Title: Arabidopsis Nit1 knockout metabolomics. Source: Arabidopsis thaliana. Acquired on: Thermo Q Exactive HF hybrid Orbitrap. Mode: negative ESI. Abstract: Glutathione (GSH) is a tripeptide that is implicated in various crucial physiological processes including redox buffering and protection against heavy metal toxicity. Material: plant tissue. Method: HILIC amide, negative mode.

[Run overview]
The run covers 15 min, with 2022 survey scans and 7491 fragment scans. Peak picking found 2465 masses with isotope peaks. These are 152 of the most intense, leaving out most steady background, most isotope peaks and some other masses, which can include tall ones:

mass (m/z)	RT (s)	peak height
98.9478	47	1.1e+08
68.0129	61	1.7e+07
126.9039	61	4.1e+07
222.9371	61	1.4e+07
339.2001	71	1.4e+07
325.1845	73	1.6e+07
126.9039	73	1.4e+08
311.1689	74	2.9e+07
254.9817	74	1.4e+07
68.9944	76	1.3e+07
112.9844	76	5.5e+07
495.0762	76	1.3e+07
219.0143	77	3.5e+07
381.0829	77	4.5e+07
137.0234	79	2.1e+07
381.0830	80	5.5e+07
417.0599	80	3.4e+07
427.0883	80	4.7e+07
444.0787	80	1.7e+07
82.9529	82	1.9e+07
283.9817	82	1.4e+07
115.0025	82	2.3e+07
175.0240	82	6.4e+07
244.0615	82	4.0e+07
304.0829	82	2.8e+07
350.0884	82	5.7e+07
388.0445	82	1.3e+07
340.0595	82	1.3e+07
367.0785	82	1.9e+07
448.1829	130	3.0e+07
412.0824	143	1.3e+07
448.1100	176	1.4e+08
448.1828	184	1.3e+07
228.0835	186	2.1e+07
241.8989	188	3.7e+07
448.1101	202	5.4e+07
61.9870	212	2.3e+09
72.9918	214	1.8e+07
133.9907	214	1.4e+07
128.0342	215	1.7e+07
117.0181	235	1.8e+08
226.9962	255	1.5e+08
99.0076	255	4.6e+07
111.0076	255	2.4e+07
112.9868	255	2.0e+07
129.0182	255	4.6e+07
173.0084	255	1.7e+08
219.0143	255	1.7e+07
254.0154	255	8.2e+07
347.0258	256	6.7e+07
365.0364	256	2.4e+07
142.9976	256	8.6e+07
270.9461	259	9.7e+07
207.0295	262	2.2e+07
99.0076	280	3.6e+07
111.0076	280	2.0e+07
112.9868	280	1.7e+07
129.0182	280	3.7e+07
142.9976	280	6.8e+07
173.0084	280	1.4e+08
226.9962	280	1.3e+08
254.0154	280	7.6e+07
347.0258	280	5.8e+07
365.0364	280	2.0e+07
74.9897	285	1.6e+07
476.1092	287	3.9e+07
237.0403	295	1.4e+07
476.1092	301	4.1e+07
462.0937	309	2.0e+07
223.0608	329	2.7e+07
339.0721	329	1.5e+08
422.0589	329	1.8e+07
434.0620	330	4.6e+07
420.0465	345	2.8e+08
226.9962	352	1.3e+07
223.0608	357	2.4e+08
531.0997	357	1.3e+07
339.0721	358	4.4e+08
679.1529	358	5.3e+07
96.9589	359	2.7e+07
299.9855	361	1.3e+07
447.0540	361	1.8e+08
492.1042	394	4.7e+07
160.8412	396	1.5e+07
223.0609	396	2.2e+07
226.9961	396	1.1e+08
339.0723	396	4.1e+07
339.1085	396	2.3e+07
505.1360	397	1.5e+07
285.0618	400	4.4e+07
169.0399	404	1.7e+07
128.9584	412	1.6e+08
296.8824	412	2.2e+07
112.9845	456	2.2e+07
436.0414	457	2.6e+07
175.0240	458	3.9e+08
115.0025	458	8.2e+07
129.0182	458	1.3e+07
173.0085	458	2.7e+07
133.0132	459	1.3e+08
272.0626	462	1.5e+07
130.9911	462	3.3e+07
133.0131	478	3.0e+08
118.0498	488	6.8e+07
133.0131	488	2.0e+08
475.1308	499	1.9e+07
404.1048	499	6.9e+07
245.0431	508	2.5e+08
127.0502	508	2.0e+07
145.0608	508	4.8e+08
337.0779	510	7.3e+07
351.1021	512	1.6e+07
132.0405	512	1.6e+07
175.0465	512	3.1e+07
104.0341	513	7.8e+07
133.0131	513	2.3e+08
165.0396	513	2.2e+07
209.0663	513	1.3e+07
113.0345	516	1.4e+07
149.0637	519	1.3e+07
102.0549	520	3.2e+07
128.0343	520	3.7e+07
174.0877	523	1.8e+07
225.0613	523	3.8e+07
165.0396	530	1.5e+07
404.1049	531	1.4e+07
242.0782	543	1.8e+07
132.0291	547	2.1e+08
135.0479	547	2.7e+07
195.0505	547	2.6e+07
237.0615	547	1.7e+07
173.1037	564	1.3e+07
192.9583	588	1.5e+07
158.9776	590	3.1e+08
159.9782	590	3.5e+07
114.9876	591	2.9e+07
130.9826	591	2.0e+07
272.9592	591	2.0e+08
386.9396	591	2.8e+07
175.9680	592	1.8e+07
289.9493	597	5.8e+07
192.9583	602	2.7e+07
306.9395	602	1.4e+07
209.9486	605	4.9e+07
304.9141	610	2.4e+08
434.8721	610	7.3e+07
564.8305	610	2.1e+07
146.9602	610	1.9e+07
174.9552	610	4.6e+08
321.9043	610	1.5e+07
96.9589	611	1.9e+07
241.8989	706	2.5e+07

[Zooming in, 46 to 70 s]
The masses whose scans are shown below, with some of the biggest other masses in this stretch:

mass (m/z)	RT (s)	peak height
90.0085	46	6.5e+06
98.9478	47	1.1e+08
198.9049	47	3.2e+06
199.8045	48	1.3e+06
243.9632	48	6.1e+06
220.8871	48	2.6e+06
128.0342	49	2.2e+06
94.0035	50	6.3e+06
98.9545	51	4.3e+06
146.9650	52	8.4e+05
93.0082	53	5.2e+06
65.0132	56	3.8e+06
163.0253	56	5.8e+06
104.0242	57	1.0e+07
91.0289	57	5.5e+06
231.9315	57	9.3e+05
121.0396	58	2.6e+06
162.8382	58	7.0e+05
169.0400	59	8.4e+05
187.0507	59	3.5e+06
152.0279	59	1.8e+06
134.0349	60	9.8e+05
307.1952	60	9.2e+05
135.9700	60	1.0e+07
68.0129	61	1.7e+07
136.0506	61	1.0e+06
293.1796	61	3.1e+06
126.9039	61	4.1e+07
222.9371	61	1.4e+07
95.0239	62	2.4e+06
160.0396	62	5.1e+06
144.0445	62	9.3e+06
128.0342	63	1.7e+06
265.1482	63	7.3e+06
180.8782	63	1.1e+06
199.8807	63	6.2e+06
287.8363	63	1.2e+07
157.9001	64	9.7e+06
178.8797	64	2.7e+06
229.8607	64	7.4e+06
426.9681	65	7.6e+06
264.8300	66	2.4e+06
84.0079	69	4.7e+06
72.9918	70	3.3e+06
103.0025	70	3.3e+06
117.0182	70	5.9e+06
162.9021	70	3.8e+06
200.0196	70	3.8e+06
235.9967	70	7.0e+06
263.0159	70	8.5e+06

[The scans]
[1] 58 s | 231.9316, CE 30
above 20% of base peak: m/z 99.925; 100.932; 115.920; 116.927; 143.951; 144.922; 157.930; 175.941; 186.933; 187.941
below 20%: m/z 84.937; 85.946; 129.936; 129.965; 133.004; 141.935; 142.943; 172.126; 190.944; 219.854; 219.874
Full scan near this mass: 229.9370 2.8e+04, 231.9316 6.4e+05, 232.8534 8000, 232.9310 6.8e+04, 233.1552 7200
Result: Reads as inorganic or metal-containing ion.

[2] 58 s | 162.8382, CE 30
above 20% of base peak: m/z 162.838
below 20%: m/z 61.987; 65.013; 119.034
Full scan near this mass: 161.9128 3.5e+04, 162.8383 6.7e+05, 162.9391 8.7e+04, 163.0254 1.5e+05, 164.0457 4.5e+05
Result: Reads as inorganic or metal-containing ion. This scan alone may not settle the call.

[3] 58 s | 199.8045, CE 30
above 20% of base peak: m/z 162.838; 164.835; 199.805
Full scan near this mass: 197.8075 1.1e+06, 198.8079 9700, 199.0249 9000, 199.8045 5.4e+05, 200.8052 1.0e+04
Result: Reads as inorganic or metal-containing ion. This scan alone may not settle the call.

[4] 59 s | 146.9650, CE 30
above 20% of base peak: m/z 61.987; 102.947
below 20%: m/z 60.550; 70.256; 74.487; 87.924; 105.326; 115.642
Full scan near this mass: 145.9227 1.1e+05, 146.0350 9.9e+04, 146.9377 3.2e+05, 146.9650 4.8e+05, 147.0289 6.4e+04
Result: Reads as inorganic or metal-containing ion. This scan alone may not settle the call.

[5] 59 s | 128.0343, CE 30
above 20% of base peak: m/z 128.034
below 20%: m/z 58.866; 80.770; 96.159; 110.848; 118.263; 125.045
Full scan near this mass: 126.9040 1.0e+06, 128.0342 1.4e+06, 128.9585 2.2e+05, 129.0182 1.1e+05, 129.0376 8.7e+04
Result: Tentative composition C5H6NO3-. This scan alone may not settle the call.

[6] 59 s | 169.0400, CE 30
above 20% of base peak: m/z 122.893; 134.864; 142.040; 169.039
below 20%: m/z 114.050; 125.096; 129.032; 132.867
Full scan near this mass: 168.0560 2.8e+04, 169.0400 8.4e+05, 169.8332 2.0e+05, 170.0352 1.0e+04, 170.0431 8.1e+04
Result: Tentative composition C10H5N2O-. This ion alone may not settle the call.

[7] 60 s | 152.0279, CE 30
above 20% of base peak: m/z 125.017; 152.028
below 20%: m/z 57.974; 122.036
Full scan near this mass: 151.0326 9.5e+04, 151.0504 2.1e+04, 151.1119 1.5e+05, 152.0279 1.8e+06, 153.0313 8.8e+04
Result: C6H6N3S-; most likely C6H7N3S as [M-H]-. No structure assigned.
Peak assignments: 125.017 = C5H5N2S- (loss of HCN) | 152.028 = precursor

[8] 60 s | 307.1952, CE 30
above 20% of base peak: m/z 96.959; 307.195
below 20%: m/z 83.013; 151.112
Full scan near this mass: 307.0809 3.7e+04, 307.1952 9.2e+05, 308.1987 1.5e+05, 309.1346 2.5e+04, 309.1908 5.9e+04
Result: Tentative composition C15H31O4S-. This ion alone may not settle the call.
Peak assignments: 96.959 = HO4S- | 307.195 = precursor

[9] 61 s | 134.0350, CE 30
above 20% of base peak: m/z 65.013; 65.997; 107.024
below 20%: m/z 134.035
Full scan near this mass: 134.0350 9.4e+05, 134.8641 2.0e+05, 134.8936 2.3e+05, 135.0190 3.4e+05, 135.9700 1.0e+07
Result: C6H4N3O-; most likely C6H5N3O as [M-H]-. No structure assigned.
Chance of each structure for C6H5N3O [M-H]-: 7% 1H-pyrrolo[3,4-c]oxazin-3-imine, N=c1cc2cncc-2[nH]o1 | 7% cyclopenta[c][1,2,5]oxadiazol-3-ylmethanimine, N=Cn1onc2cccc1-2 | 5% 1H-pyrrolo[3,2-c]oxazin-3-imine, N=c1cc2nccc-2[nH]o1 | 3% pyrrolo[3,2-c][1,2]oxazol-1-ylmethanimine, N=Cn1occ2nccc1-2 | 78% not listed
Peak assignments: 65.013 = C3HN2- (loss of C3H3NO) | 65.997 = C3NO- (loss of C3H4N2) | 107.024 = C5H3N2O- (loss of HCN) | 134.035 = precursor

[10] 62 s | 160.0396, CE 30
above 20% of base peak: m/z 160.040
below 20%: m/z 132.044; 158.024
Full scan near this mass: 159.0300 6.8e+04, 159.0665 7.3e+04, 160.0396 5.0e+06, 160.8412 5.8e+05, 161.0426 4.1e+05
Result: C9H6NO2-; most likely C9H7NO2 as [M-H]-. No structure assigned. This scan alone may not settle the call.
Peak assignments: 132.044 = C8H6NO- (loss of CO) | 160.040 = precursor

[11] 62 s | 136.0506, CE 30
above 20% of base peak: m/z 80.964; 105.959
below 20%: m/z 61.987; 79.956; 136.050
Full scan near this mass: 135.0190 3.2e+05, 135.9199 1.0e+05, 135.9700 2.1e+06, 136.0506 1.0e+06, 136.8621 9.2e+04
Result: Tentative composition C6H6N3O-. The spectrum may be mixed.

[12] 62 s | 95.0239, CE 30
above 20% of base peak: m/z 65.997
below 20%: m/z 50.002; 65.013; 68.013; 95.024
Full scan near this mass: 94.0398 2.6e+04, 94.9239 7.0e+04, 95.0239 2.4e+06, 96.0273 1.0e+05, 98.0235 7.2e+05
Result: C4H3N2O-; most likely C4H4N2O as [M-H]-. No structure assigned.
Peak assignments: 65.013 = C3HN2- (loss of CH2O) | 65.997 = C3NO- (loss of CH3N) | 68.013 = C3H2NO- (loss of HCN) | 95.024 = precursor

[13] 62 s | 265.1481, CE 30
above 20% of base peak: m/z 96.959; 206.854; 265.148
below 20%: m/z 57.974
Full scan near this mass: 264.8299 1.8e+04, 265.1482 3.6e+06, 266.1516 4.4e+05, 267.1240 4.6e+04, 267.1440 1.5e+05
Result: Likely Dodecyl sulfate, CCCCCCCCCCCCOS(=O)(=O)O or a close isomer (C12H26O4S, [M-H]-). Likely class: Organic sulfuric acids and derivatives.
Peak assignments: 96.959 = HO4S- (loss of C12H24) | 265.148 = precursor

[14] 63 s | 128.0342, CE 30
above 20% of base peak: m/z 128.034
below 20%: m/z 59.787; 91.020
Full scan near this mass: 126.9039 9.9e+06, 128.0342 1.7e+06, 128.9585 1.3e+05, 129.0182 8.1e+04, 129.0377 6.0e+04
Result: Tentative composition C5H6NO3-. This scan alone may not settle the call.

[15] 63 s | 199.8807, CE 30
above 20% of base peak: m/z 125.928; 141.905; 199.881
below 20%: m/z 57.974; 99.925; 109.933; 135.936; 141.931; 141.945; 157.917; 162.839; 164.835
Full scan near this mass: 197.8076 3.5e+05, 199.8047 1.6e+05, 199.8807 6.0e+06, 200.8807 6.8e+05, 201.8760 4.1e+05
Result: Reads as inorganic or metal-containing ion.

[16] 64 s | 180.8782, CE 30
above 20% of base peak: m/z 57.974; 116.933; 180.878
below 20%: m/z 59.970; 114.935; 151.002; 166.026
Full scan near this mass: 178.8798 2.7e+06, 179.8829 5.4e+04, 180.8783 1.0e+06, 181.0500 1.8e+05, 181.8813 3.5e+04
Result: Reads as inorganic or metal-containing ion.

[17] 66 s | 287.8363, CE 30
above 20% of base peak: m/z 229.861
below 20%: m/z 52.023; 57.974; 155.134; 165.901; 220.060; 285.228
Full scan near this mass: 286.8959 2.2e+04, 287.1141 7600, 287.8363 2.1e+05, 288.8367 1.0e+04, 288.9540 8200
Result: Reads as inorganic or metal-containing ion.

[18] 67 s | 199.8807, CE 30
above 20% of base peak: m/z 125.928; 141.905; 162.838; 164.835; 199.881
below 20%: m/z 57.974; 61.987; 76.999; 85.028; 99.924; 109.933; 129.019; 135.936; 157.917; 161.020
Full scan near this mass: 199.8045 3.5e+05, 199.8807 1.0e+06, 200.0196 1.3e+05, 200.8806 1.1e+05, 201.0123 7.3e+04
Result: Reads as inorganic or metal-containing ion.

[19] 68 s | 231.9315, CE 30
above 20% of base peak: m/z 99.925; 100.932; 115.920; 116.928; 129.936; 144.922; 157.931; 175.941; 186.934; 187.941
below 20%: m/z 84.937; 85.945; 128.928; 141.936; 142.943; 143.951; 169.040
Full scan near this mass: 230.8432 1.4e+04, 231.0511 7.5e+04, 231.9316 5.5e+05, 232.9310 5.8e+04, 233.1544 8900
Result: Reads as inorganic or metal-containing ion.

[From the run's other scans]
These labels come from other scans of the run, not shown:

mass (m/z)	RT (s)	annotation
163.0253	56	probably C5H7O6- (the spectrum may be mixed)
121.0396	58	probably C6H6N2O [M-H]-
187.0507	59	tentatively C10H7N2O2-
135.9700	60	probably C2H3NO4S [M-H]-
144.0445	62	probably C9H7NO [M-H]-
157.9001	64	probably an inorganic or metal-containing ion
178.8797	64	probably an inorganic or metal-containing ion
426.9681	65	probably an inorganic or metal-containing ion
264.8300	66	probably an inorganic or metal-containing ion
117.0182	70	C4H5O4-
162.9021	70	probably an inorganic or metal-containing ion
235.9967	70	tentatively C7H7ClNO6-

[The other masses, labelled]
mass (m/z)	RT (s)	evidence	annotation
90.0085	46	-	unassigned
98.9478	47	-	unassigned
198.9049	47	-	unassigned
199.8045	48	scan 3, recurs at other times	probably an inorganic or metal-containing ion (perhaps background, or a peak's tail)
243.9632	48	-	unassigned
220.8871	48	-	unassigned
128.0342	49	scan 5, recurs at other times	tentatively C5H6NO3- (perhaps background, or a peak's tail)
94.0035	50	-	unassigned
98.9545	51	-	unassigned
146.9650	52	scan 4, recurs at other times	probably an inorganic or metal-containing ion (perhaps background, or a peak's tail)
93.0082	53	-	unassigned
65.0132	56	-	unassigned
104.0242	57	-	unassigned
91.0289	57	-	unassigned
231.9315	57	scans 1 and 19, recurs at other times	probably an inorganic or metal-containing ion (perhaps background, or a peak's tail)
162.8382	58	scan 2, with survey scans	probably an isotope peak of 160.8411
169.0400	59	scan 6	tentatively C10H5N2O-
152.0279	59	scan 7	probably C6H7N3S [M-H]-
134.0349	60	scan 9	probably C6H5N3O [M-H]-
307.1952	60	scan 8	tentatively C15H31O4S-
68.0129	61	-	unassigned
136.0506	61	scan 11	tentatively C6H6N3O- (the spectrum may be mixed)
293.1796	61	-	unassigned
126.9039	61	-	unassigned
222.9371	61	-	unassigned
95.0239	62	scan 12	probably C4H4N2O [M-H]-
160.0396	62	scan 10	probably C9H7NO2 [M-H]-
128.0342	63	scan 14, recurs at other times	tentatively C5H6NO3- (perhaps background, or a peak's tail)
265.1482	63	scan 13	likely Dodecyl sulfate or an isomer, C12H26O4S [M-H]-, usually a lab contaminant
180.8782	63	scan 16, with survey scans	probably an isotope peak of 178.8797
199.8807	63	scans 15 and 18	probably an inorganic or metal-containing ion
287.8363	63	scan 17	probably an inorganic or metal-containing ion
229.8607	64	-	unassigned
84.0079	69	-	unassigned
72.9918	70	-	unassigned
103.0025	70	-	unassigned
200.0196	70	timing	probably [M-H]- of the molecule that gives 235.9967 (tentatively C7H7NO6)
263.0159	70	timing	probably [M+NO3]- of the molecule that gives 235.9967 (tentatively C7H7NO6)

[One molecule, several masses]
- At 70 s, 3 masses probably come from one molecule, C7H7NO6: 235.9967 [M+Cl]-, 200.0196 [M-H]- and 263.0159 [M+NO3]-.